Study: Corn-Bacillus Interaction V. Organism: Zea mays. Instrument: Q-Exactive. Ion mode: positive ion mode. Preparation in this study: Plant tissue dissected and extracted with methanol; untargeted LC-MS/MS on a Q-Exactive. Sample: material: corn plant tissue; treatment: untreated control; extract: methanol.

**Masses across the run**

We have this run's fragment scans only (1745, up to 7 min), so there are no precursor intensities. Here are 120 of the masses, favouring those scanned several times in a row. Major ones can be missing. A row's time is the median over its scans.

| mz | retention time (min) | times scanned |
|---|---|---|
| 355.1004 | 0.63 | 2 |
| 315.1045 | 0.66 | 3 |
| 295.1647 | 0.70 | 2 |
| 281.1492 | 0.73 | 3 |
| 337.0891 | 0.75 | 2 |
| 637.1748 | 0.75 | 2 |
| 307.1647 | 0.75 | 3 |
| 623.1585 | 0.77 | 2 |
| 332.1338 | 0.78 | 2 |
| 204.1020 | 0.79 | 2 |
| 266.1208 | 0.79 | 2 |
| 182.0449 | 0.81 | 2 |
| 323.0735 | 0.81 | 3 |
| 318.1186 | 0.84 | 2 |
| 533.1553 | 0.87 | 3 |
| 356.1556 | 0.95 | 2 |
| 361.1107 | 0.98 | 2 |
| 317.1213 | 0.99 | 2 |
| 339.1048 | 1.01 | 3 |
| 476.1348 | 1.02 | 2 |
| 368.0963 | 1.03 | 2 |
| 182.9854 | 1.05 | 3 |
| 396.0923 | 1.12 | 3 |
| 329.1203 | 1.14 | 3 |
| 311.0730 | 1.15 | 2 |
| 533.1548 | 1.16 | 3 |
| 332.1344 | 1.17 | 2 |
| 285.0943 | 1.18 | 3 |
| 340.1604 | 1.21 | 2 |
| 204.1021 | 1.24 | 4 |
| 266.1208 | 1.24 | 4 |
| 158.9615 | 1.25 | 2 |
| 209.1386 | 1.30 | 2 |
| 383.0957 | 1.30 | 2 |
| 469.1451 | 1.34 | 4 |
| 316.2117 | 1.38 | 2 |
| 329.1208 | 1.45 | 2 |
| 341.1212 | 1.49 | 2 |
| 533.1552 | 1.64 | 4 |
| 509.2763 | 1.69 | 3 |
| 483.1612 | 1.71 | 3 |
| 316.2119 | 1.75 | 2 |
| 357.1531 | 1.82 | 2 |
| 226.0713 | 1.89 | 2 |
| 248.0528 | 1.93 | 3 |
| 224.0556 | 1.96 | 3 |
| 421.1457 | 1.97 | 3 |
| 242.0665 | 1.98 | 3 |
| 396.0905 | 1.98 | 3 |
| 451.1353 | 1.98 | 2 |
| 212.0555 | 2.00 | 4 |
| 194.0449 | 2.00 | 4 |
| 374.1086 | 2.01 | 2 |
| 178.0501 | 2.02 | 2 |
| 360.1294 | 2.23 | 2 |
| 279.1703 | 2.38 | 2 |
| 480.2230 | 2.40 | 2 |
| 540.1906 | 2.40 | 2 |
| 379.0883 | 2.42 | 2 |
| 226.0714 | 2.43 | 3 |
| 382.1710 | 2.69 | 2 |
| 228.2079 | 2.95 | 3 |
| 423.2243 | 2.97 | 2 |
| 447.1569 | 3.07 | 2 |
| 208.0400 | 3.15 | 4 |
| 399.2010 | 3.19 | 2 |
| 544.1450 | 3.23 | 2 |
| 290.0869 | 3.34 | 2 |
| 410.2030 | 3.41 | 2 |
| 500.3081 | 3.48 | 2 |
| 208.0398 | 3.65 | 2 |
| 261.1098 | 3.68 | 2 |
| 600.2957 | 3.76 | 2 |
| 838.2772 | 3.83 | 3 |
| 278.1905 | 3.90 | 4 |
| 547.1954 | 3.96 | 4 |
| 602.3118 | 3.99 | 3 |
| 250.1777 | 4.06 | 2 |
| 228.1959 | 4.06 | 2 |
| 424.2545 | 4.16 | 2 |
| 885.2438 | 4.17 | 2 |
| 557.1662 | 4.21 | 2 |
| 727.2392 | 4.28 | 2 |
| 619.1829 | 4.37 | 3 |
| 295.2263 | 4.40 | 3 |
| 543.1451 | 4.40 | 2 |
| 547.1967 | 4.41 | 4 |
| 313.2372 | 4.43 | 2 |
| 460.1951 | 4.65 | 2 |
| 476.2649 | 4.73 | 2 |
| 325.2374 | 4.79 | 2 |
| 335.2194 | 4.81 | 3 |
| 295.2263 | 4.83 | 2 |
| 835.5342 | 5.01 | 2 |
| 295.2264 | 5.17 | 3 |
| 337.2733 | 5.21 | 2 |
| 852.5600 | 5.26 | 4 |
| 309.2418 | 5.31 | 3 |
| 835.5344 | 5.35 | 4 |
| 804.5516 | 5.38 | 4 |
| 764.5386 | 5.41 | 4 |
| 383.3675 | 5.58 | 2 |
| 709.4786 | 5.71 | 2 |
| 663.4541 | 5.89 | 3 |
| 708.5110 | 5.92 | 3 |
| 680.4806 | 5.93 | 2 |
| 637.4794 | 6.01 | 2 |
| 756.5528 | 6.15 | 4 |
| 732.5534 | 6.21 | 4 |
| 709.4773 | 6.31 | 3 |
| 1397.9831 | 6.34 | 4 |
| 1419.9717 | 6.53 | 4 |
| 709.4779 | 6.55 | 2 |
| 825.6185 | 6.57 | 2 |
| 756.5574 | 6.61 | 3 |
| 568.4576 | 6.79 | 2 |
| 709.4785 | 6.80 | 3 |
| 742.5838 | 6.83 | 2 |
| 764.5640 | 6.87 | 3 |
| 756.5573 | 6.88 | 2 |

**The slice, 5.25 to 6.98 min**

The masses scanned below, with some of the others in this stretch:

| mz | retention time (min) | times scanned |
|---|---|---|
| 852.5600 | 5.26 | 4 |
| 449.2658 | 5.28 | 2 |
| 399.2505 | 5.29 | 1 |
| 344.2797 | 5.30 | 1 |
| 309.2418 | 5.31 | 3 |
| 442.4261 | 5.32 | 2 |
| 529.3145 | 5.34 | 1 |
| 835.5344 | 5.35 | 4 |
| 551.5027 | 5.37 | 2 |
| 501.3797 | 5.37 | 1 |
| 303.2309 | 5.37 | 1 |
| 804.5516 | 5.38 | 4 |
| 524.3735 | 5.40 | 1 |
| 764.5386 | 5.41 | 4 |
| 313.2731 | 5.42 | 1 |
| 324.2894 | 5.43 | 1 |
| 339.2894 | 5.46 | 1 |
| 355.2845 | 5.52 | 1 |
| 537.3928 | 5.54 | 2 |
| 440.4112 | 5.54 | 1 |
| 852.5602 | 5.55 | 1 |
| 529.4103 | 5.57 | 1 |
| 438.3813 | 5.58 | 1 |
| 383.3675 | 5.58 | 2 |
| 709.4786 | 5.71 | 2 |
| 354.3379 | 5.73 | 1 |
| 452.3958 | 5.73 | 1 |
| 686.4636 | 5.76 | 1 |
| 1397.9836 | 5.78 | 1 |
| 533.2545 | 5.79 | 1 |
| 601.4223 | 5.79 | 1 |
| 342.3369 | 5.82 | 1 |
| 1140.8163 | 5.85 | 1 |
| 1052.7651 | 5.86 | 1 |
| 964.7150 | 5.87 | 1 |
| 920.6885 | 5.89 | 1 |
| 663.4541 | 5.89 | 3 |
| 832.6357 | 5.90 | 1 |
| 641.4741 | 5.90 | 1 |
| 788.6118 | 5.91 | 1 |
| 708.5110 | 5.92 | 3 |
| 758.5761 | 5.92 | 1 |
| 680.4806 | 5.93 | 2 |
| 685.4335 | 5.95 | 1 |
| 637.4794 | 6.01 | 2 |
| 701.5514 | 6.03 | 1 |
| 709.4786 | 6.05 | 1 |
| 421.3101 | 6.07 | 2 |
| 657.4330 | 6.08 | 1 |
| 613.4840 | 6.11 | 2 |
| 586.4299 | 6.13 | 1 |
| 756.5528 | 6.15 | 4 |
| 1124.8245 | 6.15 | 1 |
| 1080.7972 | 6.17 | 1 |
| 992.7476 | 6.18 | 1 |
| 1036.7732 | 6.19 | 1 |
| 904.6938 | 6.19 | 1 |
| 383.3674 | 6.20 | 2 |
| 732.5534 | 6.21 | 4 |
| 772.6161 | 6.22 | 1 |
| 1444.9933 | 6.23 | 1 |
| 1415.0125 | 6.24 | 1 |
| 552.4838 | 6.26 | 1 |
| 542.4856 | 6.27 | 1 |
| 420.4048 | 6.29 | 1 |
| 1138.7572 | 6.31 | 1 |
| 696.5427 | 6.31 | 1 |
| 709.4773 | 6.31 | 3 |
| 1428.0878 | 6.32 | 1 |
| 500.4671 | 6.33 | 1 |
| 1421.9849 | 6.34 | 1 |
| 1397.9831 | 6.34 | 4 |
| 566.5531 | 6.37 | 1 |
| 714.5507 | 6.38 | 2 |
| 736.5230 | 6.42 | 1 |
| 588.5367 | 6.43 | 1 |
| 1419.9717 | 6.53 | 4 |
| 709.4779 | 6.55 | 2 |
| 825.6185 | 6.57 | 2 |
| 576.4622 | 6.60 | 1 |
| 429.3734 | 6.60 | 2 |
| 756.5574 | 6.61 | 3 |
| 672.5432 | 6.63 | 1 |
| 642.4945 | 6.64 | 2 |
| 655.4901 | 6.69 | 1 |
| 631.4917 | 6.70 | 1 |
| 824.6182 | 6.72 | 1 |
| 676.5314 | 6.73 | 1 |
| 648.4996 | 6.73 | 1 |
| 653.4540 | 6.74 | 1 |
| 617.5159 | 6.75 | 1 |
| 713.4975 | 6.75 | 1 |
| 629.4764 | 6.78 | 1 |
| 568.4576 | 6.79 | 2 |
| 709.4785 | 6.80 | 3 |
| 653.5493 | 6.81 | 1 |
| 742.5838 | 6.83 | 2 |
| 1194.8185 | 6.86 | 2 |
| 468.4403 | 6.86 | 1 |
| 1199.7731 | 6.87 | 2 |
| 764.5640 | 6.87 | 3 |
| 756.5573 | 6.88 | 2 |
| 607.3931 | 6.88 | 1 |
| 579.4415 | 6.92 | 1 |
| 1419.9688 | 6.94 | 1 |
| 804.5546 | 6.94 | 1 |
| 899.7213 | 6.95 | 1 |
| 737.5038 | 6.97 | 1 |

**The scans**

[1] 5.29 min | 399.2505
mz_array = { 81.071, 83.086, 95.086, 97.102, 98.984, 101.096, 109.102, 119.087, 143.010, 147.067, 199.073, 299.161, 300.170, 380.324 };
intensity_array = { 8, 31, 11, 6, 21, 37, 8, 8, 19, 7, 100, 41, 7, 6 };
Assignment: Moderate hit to Tri(butoxyethyl)phosphate, CCCCOCCOP(=O)(OCCOCCCC)OCCOCCCC; C18H39O7P as [M+H]+. The formula is firmer than the structure. Class: Organic acids and derivatives / Organic phosphoric acids and derivatives.

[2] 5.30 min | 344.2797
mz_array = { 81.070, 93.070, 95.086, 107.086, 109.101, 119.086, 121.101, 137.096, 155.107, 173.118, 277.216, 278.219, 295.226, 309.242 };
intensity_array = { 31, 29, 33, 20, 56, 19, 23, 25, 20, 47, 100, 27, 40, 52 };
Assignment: Peaks explained: 309.242 C19H33O3+, 295.226 C18H31O3+, 277.216 C18H29O2+, 173.118 C9H17O3+, 109.101 C8H13+, 95.086 C7H11+. C19H38NO4+; most likely C19H34O4 as [M+NH4]+. No structure assigned. Confidence 0.99. Likely class: Fatty Acyls.

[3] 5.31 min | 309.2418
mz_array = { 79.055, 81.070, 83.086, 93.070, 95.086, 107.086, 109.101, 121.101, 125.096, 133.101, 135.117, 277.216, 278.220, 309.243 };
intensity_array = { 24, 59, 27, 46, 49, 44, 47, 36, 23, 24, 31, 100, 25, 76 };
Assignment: Appears at about the same time as scan 2, and together they fit one molecule, C19H34O4, as [M+NH4]+ there and [M+H-H2O]+ here. So this ion is probably C19H33O3+.

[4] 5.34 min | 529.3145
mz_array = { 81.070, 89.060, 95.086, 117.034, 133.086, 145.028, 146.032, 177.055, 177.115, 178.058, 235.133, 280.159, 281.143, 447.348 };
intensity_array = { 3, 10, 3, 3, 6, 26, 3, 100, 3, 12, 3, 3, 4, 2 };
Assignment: Tentative composition C31H45O7+. Confidence 0.65.

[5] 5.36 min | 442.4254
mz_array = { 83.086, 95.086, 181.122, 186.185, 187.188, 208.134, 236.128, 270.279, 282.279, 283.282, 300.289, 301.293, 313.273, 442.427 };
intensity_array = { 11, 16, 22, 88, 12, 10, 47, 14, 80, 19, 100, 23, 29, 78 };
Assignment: Tentative composition C27H56NO3+. This scan alone may not settle the call. Confidence 0.81.

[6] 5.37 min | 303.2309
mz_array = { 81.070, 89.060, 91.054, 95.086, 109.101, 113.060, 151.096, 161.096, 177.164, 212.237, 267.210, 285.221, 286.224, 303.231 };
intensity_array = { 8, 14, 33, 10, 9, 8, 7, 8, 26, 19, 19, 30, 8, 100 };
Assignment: Losses from the precursor: H2O to 285.221, 2 H2O to 267.210. Fragments: 285.221 C20H29O+, 267.210 C20H27+, 177.164 C13H21+, 91.054 C7H7+. Tentative composition C20H31O2+. Confidence 0.80.

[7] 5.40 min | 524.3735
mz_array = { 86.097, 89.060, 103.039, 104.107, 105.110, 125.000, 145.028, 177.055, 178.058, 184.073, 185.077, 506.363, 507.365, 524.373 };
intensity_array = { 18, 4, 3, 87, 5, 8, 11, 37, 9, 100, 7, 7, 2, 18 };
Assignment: lysophosphatidylcholine; LPC 18:0; C26H54NO7P; [M+H]+. The spectrum gives chain length, not branching or attachment site.

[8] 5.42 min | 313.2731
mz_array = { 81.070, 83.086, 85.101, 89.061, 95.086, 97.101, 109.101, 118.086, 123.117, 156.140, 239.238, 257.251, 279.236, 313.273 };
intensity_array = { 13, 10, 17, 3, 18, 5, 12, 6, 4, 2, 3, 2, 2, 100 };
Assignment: Composition C19H37O3+; not identified further. Possibly formed in the source. Confidence 1.00.

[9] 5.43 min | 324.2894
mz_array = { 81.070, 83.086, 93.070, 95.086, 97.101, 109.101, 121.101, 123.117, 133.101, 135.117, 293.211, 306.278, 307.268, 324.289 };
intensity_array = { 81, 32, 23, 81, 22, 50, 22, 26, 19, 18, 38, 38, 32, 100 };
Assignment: Peaks explained: 306.278 C20H36NO+, 109.101 C8H13+, 95.086 C7H11+, 81.070 C6H9+. Composition C20H38NO2+; not identified further. Confidence 1.00.

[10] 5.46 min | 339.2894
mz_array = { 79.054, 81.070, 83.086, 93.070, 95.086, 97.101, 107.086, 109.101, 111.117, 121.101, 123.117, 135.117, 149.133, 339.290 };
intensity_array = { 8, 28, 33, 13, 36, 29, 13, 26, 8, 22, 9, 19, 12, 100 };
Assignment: Composition C21H39O3+; not identified further. Confidence 1.00. Likely class: Glycerolipids. Possibly formed in the source.

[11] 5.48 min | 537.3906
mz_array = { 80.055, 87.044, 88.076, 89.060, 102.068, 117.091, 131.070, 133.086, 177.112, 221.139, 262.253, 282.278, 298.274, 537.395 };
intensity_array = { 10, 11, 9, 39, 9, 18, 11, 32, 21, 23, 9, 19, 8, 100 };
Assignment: Tentative formulas, best first: C30H53N2O6+, score 0.73. If C30H53N2O6+: fragment formulas: 282.278 C18H36NO+, 131.070 C6H11O3+, 117.091 C6H13O2+. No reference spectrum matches.

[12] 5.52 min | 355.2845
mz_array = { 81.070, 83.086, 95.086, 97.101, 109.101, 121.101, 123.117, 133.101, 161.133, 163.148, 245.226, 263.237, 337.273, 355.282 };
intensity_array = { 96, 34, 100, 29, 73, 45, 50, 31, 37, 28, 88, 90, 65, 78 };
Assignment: Peaks explained: 263.237 C18H31O+, 245.226 C18H29+, 95.086 C7H11+, 81.070 C6H9+. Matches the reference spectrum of MG 18:2: C21H38O4, ion [M+H]+. Compound class: monoacylglycerol.

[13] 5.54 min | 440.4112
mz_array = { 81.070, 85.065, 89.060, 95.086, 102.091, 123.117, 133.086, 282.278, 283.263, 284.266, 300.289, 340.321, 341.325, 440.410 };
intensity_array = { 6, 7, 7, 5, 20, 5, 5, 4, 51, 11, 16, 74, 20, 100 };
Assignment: Assigned product ions: 340.321 C21H42NO2+, 283.263 C18H35O2+. C27H54NO3+; most likely C27H53NO3 as [M+H]+. No structure assigned. Confidence 0.93.
Ranked candidates for C27H53NO3 [M+H]+: CCCCCCCCCCCCCCCC(=O)OCCN1C(C)(C)CC(O)CC1(C)C (in silico), p=20% | other, p=80%

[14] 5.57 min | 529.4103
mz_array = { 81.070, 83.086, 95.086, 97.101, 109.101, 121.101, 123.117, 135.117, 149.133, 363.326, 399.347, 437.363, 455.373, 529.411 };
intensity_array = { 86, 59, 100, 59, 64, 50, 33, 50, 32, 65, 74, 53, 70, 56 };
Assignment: Peaks explained: 95.086 C7H11+, 81.070 C6H9+. Tentative composition C30H57O7+. Confidence 0.56.

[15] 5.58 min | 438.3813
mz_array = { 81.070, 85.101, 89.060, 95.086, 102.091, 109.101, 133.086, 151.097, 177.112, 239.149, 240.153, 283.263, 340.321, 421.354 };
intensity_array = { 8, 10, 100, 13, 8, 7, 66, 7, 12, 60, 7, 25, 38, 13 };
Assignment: Losses from the precursor: NH3 to 421.354. Tentative composition C23H52NO6+. Confidence 0.87. Likely class: Organooxygen compounds. This scan alone may not settle the call.

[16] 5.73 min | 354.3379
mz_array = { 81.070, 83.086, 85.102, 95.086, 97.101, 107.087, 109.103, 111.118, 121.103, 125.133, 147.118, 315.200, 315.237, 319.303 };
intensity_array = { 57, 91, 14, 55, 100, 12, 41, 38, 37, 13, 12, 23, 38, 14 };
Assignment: By mass alone: 97.101 C7H13+, 95.086 C7H11+, 83.086 C6H11+, 81.070 C6H9+. Tentative formulas, best first: C22H44NO2+, score 0.23. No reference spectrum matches.

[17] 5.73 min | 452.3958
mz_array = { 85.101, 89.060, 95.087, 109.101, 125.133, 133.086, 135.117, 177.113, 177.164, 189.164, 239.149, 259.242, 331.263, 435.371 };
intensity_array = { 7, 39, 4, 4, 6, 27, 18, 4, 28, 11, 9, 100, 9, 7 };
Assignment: Fragment formulas: 177.164 C13H21+, 135.117 C10H15+. C24H54NO6+; most likely C24H50O6 as [M+NH4]+. No structure assigned. Confidence 0.75.
Ranked candidates for C24H50O6 [M+NH4]+: CCCCCCCCCCCCCCOCCOCCOCCOCCOCCO, p=38% | other, p=62%

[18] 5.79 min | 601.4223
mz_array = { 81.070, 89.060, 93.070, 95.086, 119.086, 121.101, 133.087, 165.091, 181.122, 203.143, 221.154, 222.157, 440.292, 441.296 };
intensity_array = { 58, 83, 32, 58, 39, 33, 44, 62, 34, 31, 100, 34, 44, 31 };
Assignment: Tentative composition C40H57O4+. This scan alone may not settle the call. Confidence 0.59.

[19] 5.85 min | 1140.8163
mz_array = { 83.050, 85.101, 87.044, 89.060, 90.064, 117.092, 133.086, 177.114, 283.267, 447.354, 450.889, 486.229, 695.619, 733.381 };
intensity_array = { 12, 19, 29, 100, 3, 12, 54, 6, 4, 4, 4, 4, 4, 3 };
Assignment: [M+NH4]+ of C56H114O21; a weak lead is Polyethylene glycol cetyl ether, CCCCCCCCCCCCCCCCOCCOCCOCCOCCOCCOCCOCCOCCOCCOCCOCCOCCOCCOCCOCCOCCOCCOCCOCCOCCO or something close to it. Confidence 0.50.
Ranked candidates for C56H114O21 [M+NH4]+: Polyethylene glycol cetyl ether, CCCCCCCCCCCCCCCCOCCOCCOCCOCCOCCOCCOCCOCCOCCOCCOCCOCCOCCOCCOCCOCCOCCOCCOCCOCCO, p=37% | other, p=63%

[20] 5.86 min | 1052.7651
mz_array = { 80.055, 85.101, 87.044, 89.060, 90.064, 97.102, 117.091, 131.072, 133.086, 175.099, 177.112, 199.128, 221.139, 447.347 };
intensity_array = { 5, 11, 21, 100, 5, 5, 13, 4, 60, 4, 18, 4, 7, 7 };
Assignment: [M+NH4]+ of C52H106O19; a weak lead is CCCCCCCCCCCCCCCCOCCOCCOCCOCCOCCOCCOCCOCCOCCOCCOCCOCCOCCOCCOCCOCCOCCOCCO or something close to it. Confidence 0.67. Likely class: Organooxygen compounds.

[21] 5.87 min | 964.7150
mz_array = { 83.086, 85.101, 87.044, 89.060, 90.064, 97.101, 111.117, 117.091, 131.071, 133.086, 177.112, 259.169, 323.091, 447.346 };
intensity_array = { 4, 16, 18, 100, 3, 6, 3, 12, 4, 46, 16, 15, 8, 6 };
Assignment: C48H102NO17+; most likely C48H98O17 as [M+NH4]+. No structure assigned. Confidence 0.94.

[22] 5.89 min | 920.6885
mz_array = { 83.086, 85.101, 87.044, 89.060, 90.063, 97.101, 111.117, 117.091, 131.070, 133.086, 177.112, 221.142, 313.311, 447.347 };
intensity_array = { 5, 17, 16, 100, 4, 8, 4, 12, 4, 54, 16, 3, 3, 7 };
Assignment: [M+NH4]+ of C46H94O16; a weak lead is CCCCCCCCCCCCCCCCOCCOCCOCCOCCOCCOCCOCCOCCOCCOCCOCCOCCOCCOCCOCCO or something close to it. Confidence 0.51. Likely class: Organooxygen compounds.
Ranked candidates for C46H94O16 [M+NH4]+: CCCCCCCCCCCCCCCCOCCOCCOCCOCCOCCOCCOCCOCCOCCOCCOCCOCCOCCOCCOCCO, p=37% | other, p=63%

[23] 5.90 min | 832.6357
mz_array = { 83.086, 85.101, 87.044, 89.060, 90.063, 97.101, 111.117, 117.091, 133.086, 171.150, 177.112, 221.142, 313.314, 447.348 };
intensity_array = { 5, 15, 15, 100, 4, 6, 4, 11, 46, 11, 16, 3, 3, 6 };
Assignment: C42H90NO14+; most likely C42H86O14 as [M+NH4]+. No structure assigned. Confidence 0.96. Likely class: Organooxygen compounds.

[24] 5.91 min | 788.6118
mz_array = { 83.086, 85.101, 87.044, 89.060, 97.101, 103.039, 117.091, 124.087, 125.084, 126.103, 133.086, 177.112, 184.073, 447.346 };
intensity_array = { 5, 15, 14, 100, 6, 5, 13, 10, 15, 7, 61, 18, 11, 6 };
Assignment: Fragment formulas: 133.086 C6H13O3+, 89.060 C4H9O2+. [M+NH4]+ of C40H82O13; a weak lead is CCCCCCCCCCCCCCCCOCCOCCOCCOCCOCCOCCOCCOCCOCCOCCOCCOCCO or something close to it. Confidence 0.52. Likely class: Organooxygen compounds.
Ranked candidates for C40H82O13 [M+NH4]+: CCCCCCCCCCCCCCCCOCCOCCOCCOCCOCCOCCOCCOCCOCCOCCOCCOCCO, p=38% | CCCCCCCCC(CCCCCC)COCCOCCOCCOCCOCCOCCOCCOCCOCCOCCOCCOCCO, p=5% | CCCCCCCCCCCCC(CC)COCCOCCOCCOCCOCCOCCOCCOCCOCCOCCOCCOCCO, p=4% | other, p=53%

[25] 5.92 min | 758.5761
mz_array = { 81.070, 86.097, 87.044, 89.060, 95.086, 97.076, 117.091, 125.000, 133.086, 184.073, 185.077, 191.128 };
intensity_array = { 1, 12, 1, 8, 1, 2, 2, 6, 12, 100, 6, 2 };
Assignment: By mass alone: 133.086 C6H13O3+, 89.060 C4H9O2+, 86.097 C5H12N+. Formula: undetermined. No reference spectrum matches.

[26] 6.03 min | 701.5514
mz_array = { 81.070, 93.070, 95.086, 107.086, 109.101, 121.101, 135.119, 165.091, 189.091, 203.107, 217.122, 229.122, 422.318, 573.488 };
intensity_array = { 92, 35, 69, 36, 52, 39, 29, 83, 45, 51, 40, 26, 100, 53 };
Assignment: Tentative formulas, best first: C47H73O4+, score 0.53. The first would be C47H72O4 as [M+H]+. If C47H73O4+: assigned ions: 165.091 C10H13O2+, 95.086 C7H11+, 81.070 C6H9+. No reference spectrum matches.

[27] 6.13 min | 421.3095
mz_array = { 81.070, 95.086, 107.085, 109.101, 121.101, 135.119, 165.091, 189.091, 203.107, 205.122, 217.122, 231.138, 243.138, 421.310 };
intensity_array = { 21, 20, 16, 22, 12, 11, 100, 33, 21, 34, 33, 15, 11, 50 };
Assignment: Fragment formulas: 217.122 C14H17O2+, 205.122 C13H17O2+, 203.107 C13H15O2+, 189.091 C12H13O2+, 165.091 C10H13O2+, 109.101 C8H13+. Tentative composition C29H41O2+. Confidence 0.76.
Ranked candidates: CC(C)=CCCC(C)=CC=CC(C)=CC=CC1(C)CCc2c(C)c(O)c(C)c(C)c2O1 as [M+H]+, p=19% | COc1cc(C)c(OC)c(CC=C(C)CC(O)C=C(C)CCC=C(C)C(O)CC=C(C)C)c1 as [M+H-2H2O]+ (in silico), p=5% | CC(=CCCC(C)=CCCC1(C)CCc2c(C)c(O)c(C)c(C)c2O1)CCC=C(CO)CO as [M+H-2H2O]+, p=3% | other, p=73%

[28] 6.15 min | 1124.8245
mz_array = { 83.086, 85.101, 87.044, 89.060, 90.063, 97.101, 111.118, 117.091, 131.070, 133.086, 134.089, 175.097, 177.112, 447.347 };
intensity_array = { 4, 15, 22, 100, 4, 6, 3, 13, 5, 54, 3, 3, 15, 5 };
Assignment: Fragment formulas: 133.086 C6H13O3+, 89.060 C4H9O2+, 87.044 C4H7O2+. [M+NH4]+ of C56H114O20; a weak lead is CCCCCCCCCCCCCCCCCCOCCOCCOCCOCCOCCOCCOCCOCCOCCOCCOCCOCCOCCOCCOCCOCCOCCOCCOCCO or something close to it. Confidence 0.51.
Ranked candidates for C56H114O20 [M+NH4]+: CCCCCCCCCCCCCCCCCCOCCOCCOCCOCCOCCOCCOCCOCCOCCOCCOCCOCCOCCOCCOCCOCCOCCOCCOCCO, p=41% | other, p=59%

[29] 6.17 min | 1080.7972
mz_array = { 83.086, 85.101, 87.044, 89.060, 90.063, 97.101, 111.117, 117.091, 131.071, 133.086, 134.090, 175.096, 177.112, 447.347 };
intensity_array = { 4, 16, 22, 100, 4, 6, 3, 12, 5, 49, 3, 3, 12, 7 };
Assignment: Assigned ions: 133.086 C6H13O3+, 89.060 C4H9O2+, 87.044 C4H7O2+. C54H114NO19+; most likely C54H110O19 as [M+NH4]+. No structure assigned. Confidence 0.88. Likely class: Organooxygen compounds.
Ranked candidates for C54H110O19 [M+NH4]+: CCCCCCCCCCCCCCCCCCOCCOCCOCCOCCOCCOCCOCCOCCOCCOCCOCCOCCOCCOCCOCCOCCOCCOCCO, p=48% | other, p=52%

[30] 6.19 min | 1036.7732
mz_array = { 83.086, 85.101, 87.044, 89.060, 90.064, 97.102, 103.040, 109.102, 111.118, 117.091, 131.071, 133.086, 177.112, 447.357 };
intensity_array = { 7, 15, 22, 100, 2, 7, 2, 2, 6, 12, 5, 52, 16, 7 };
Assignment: Peaks explained: 177.112 C8H17O4+, 133.086 C6H13O3+, 89.060 C4H9O2+, 87.044 C4H7O2+. C52H110NO18+; most likely C52H106O18 as [M+NH4]+. No structure assigned. Confidence 0.84.
Ranked candidates for C52H106O18 [M+NH4]+: CCCCCCCCCCCCCCCCCCOCCOCCOCCOCCOCCOCCOCCOCCOCCOCCOCCOCCOCCOCCOCCOCCOCCO, p=48% | other, p=52%

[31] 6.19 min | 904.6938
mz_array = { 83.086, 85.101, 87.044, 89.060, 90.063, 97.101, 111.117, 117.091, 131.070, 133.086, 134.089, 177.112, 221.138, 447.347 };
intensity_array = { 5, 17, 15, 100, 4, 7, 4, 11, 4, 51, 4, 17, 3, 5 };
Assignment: C46H98NO15+; most likely C46H94O15 as [M+NH4]+. No structure assigned. Confidence 0.88. Likely class: Organooxygen compounds.
Ranked candidates for C46H94O15 [M+NH4]+: CCCCCCCCCCCCCCCCCCOCCOCCOCCOCCOCCOCCOCCOCCOCCOCCOCCOCCOCCOCCO, p=48% | other, p=52%

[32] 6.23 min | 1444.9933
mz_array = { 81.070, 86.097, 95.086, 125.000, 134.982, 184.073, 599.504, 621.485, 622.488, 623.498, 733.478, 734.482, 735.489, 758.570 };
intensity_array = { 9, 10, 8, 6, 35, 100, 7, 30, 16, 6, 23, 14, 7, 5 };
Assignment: By mass alone: 95.086 C7H11+, 86.097 C5H12N+, 81.070 C6H9+. Formula: undetermined. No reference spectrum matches.

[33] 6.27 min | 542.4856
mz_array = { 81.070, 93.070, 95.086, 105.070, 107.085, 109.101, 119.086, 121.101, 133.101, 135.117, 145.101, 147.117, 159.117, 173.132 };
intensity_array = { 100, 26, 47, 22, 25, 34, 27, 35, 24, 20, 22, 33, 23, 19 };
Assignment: By mass alone: 147.117 C11H15+, 121.101 C9H13+, 109.101 C8H13+, 95.086 C7H11+, 81.070 C6H9+. Formula: undetermined. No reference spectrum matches.

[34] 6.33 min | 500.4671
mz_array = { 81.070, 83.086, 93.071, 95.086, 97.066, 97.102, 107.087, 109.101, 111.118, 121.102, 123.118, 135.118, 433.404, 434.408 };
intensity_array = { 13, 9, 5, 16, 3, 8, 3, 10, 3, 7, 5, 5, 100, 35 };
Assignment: Tentative composition C30H62NO4+. Another ion of the same compound would help confirm this. Confidence 0.69.

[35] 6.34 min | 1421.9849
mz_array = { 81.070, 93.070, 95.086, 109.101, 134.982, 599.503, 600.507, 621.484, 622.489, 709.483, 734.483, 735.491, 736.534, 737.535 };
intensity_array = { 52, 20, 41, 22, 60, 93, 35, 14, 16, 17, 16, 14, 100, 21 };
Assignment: Tentative composition C80H143O16P2+. Another ion of the same compound would help confirm this. Some main peaks are unassigned, so the spectrum may be mixed.

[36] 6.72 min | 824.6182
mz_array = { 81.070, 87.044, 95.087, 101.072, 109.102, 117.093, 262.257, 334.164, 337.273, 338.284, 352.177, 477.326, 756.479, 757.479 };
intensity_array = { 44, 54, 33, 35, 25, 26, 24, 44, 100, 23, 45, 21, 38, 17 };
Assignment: By mass alone: 87.044 C4H7O2+, 81.070 C6H9+. Formula: undetermined. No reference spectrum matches.

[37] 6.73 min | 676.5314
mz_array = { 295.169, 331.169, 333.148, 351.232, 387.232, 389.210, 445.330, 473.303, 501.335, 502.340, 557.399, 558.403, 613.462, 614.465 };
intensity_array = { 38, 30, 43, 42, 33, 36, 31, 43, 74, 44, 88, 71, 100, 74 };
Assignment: Formula: undetermined. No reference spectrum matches.

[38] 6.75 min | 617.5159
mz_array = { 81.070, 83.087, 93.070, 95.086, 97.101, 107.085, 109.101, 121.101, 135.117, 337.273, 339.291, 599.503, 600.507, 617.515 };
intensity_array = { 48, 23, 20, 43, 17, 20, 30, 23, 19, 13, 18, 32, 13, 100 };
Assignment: Tentative composition C39H69O5+. Confidence 0.70.

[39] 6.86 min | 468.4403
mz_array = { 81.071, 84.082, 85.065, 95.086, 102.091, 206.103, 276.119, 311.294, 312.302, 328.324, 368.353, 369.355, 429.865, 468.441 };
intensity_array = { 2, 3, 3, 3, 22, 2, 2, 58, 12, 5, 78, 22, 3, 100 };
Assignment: Peaks explained: 368.353 C23H46NO2+, 311.294 C20H39O2+, 102.091 C5H12NO+. [M+H]+ of C29H57NO3; a weak lead is CCCCCCCCCCCCCCCCCC(=O)OCCN1C(C)(C)CC(O)CC1(C)C or something close to it. Confidence 0.62. Likely class: Fatty Acyls.

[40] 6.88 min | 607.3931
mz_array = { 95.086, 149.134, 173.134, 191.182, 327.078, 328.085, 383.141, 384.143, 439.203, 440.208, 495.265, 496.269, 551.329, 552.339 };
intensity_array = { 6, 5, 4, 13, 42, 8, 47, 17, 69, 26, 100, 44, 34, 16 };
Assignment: Losses from the precursor: C4H8 to 551.329. C38H56O4P+; most likely C38H55O4P as [M+H]+. No structure assigned. Confidence 0.83. Likely class: Organic phosphoric acids and derivatives.
Ranked candidates for C38H55O4P [M+H]+: CC(C)(C)c1ccc(OP(=O)(Oc2ccc(C(C)(C)C)cc2C(C)(C)C)Oc2ccc(C(C)(C)C)cc2C(C)(C)C)cc1 (in silico), p=20% | other, p=80%

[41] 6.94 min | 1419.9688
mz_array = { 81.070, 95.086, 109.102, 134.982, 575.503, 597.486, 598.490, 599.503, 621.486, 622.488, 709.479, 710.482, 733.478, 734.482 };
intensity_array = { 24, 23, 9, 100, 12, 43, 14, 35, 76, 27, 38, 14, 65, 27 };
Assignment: By mass alone: 95.086 C7H11+, 81.070 C6H9+. Formula: undetermined. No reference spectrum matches.

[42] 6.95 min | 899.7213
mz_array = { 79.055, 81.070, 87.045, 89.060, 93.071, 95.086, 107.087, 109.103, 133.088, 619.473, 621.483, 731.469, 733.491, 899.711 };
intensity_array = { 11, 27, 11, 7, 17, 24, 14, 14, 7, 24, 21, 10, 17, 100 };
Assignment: By mass alone: 95.086 C7H11+, 89.060 C4H9O2+, 87.045 C4H7O2+, 81.070 C6H9+, 79.055 C6H7+. Formula: undetermined. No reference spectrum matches.

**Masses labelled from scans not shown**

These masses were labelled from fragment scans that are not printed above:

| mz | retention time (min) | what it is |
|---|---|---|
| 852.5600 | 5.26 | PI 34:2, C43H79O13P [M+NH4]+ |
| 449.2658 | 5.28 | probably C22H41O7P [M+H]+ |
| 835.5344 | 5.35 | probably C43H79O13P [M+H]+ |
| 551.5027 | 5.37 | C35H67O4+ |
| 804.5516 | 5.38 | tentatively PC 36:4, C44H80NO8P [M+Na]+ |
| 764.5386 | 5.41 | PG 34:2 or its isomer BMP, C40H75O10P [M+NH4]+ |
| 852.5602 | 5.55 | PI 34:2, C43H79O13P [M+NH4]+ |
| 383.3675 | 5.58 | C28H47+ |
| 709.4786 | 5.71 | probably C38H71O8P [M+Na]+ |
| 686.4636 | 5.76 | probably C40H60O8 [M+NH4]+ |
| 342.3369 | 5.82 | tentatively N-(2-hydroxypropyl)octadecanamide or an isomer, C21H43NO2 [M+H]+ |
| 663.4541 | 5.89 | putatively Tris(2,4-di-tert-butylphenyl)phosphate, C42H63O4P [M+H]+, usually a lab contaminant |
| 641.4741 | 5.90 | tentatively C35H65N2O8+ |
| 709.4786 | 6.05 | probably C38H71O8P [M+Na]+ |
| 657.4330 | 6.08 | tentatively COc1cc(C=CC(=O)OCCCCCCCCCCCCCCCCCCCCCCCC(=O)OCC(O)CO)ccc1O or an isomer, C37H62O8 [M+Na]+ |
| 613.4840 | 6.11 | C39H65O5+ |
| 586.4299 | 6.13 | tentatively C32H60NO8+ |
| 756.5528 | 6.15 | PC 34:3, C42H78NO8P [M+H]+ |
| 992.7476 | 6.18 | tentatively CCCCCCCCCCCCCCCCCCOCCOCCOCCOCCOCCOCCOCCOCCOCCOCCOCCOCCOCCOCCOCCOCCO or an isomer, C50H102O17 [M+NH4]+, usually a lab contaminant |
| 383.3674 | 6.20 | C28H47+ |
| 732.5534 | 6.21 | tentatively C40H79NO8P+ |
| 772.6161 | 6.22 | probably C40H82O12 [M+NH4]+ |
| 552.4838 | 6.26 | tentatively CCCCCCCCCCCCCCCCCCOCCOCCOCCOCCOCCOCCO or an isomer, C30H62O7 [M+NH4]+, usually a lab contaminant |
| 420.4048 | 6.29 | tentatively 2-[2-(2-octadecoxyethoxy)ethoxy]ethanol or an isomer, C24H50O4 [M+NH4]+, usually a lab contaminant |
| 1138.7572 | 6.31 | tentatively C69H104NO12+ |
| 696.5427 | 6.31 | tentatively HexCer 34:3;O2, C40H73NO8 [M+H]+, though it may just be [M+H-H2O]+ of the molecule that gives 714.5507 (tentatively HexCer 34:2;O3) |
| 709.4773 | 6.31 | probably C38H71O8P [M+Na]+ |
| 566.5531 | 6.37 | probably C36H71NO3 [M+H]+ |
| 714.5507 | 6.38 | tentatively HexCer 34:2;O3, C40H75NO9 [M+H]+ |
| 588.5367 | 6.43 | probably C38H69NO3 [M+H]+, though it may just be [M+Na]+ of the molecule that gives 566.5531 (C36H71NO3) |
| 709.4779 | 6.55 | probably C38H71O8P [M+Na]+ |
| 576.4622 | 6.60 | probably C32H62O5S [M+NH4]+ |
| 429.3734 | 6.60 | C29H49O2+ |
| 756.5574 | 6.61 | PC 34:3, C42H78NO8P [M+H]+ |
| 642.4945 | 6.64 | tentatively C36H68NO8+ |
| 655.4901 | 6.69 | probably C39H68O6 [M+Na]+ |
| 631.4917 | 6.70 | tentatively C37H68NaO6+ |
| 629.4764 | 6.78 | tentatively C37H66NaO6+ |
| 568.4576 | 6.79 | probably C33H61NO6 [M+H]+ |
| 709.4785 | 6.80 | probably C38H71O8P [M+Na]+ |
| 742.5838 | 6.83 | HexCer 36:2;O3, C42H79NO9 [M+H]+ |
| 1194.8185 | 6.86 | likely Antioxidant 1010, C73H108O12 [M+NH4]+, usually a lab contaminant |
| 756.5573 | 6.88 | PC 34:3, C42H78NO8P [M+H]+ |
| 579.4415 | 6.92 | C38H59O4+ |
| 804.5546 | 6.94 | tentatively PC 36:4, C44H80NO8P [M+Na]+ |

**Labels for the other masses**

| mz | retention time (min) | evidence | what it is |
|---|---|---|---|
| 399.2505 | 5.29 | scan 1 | tentatively Tri(butoxyethyl)phosphate or an isomer, C18H39O7P [M+H]+, usually a lab contaminant |
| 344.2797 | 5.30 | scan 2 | probably C19H34O4 [M+NH4]+ |
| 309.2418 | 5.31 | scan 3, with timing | probably [M+H-H2O]+ of the molecule that gives 344.2797 (C19H34O4) |
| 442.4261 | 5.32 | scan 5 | tentatively C27H56NO3+ |
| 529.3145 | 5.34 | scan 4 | tentatively C31H45O7+ |
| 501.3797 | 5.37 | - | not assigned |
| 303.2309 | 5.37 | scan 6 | tentatively C20H31O2+ |
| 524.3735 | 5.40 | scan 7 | LPC 18:0, C26H54NO7P [M+H]+ |
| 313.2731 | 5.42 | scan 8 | C19H37O3+ |
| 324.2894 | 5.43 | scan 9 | C20H38NO2+ |
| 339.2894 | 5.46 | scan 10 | C21H39O3+ |
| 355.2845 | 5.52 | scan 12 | putatively MG 18:2, C21H38O4 [M+H]+ |
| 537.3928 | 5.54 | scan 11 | not assigned |
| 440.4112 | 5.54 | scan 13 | probably C27H53NO3 [M+H]+ |
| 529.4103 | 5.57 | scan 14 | tentatively C30H57O7+ |
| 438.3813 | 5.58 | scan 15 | tentatively C23H52NO6+ |
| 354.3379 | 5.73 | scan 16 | not assigned |
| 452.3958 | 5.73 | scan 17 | probably C24H50O6 [M+NH4]+ |
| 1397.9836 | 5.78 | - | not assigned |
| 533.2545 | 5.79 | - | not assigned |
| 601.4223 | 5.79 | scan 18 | tentatively C40H57O4+ |
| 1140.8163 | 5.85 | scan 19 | tentatively Polyethylene glycol cetyl ether or an isomer, C56H114O21 [M+NH4]+, usually a lab contaminant |
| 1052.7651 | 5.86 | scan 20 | tentatively CCCCCCCCCCCCCCCCOCCOCCOCCOCCOCCOCCOCCOCCOCCOCCOCCOCCOCCOCCOCCOCCOCCOCCO or an isomer, C52H106O19 [M+NH4]+, usually a lab contaminant |
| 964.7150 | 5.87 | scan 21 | probably C48H98O17 [M+NH4]+ |
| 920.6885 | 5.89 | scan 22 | tentatively CCCCCCCCCCCCCCCCOCCOCCOCCOCCOCCOCCOCCOCCOCCOCCOCCOCCOCCOCCOCCO or an isomer, C46H94O16 [M+NH4]+, usually a lab contaminant |
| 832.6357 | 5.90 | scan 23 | probably C42H86O14 [M+NH4]+ |
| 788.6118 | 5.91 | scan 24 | tentatively CCCCCCCCCCCCCCCCOCCOCCOCCOCCOCCOCCOCCOCCOCCOCCOCCOCCO or an isomer, C40H82O13 [M+NH4]+, usually a lab contaminant |
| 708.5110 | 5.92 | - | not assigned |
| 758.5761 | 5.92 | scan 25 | not assigned |
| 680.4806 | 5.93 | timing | probably [M+NH4]+ of the molecule that gives 663.4541 (putatively Tris(2,4-di-tert-butylphenyl)phosphate), usually a lab contaminant |
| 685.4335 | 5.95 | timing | probably [M+Na]+ of the molecule that gives 663.4541 (putatively Tris(2,4-di-tert-butylphenyl)phosphate), usually a lab contaminant |
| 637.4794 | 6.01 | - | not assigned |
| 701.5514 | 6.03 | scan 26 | not assigned |
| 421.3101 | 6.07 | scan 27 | tentatively C29H41O2+ |
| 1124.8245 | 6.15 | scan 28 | tentatively CCCCCCCCCCCCCCCCCCOCCOCCOCCOCCOCCOCCOCCOCCOCCOCCOCCOCCOCCOCCOCCOCCOCCOCCOCCO or an isomer, C56H114O20 [M+NH4]+, usually a lab contaminant |
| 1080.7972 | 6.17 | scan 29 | probably C54H110O19 [M+NH4]+ |
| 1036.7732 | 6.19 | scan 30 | probably C52H106O18 [M+NH4]+ |
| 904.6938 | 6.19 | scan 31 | probably C46H94O15 [M+NH4]+ |
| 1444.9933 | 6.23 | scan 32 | not assigned |
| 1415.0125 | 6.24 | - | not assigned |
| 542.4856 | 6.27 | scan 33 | not assigned |
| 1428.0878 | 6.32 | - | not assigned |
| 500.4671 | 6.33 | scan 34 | tentatively C30H62NO4+ |
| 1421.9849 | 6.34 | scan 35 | tentatively C80H143O16P2+ (the spectrum may be mixed) |
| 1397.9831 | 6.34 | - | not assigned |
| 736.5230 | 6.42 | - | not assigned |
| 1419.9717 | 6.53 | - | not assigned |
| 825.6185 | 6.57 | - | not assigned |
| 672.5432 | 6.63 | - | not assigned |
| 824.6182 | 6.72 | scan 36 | not assigned |
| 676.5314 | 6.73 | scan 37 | not assigned |
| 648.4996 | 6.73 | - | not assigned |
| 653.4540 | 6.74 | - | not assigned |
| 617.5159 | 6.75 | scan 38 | tentatively C39H69O5+ |
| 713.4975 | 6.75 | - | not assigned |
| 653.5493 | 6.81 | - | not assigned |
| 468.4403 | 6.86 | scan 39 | tentatively CCCCCCCCCCCCCCCCCC(=O)OCCN1C(C)(C)CC(O)CC1(C)C or an isomer, C29H57NO3 [M+H]+, usually a lab contaminant |
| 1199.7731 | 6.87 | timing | probably [M+Na]+ of the molecule that gives 1194.8185 (likely Antioxidant 1010), usually a lab contaminant |
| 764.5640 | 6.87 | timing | probably [M+Na]+ of the molecule that gives 742.5838 (HexCer 36:2;O3) |
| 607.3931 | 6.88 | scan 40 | probably C38H55O4P [M+H]+ |
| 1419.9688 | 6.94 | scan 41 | not assigned |
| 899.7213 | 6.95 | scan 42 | not assigned |
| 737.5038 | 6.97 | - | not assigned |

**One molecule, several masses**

- At 5.30 min, 2 masses probably come from one molecule, C19H34O4: 344.2797 [M+NH4]+ and 309.2418 [M+H-H2O]+.
- At 5.89 min, 3 masses probably come from one molecule, putatively Tris(2,4-di-tert-butylphenyl)phosphate (C42H63O4P), usually a lab contaminant: 663.4541 [M+H]+, 685.4335 [M+Na]+ and 680.4806 [M+NH4]+.
- At 6.83 min, 2 masses probably come from one molecule, HexCer 36:2;O3 (C42H79NO9): 742.5838 [M+H]+ and 764.5640 [M+Na]+.
- At 6.86 min, 2 masses probably come from one molecule, likely Antioxidant 1010 (C73H108O12), usually a lab contaminant: 1194.8185 [M+NH4]+ and 1199.7731 [M+Na]+.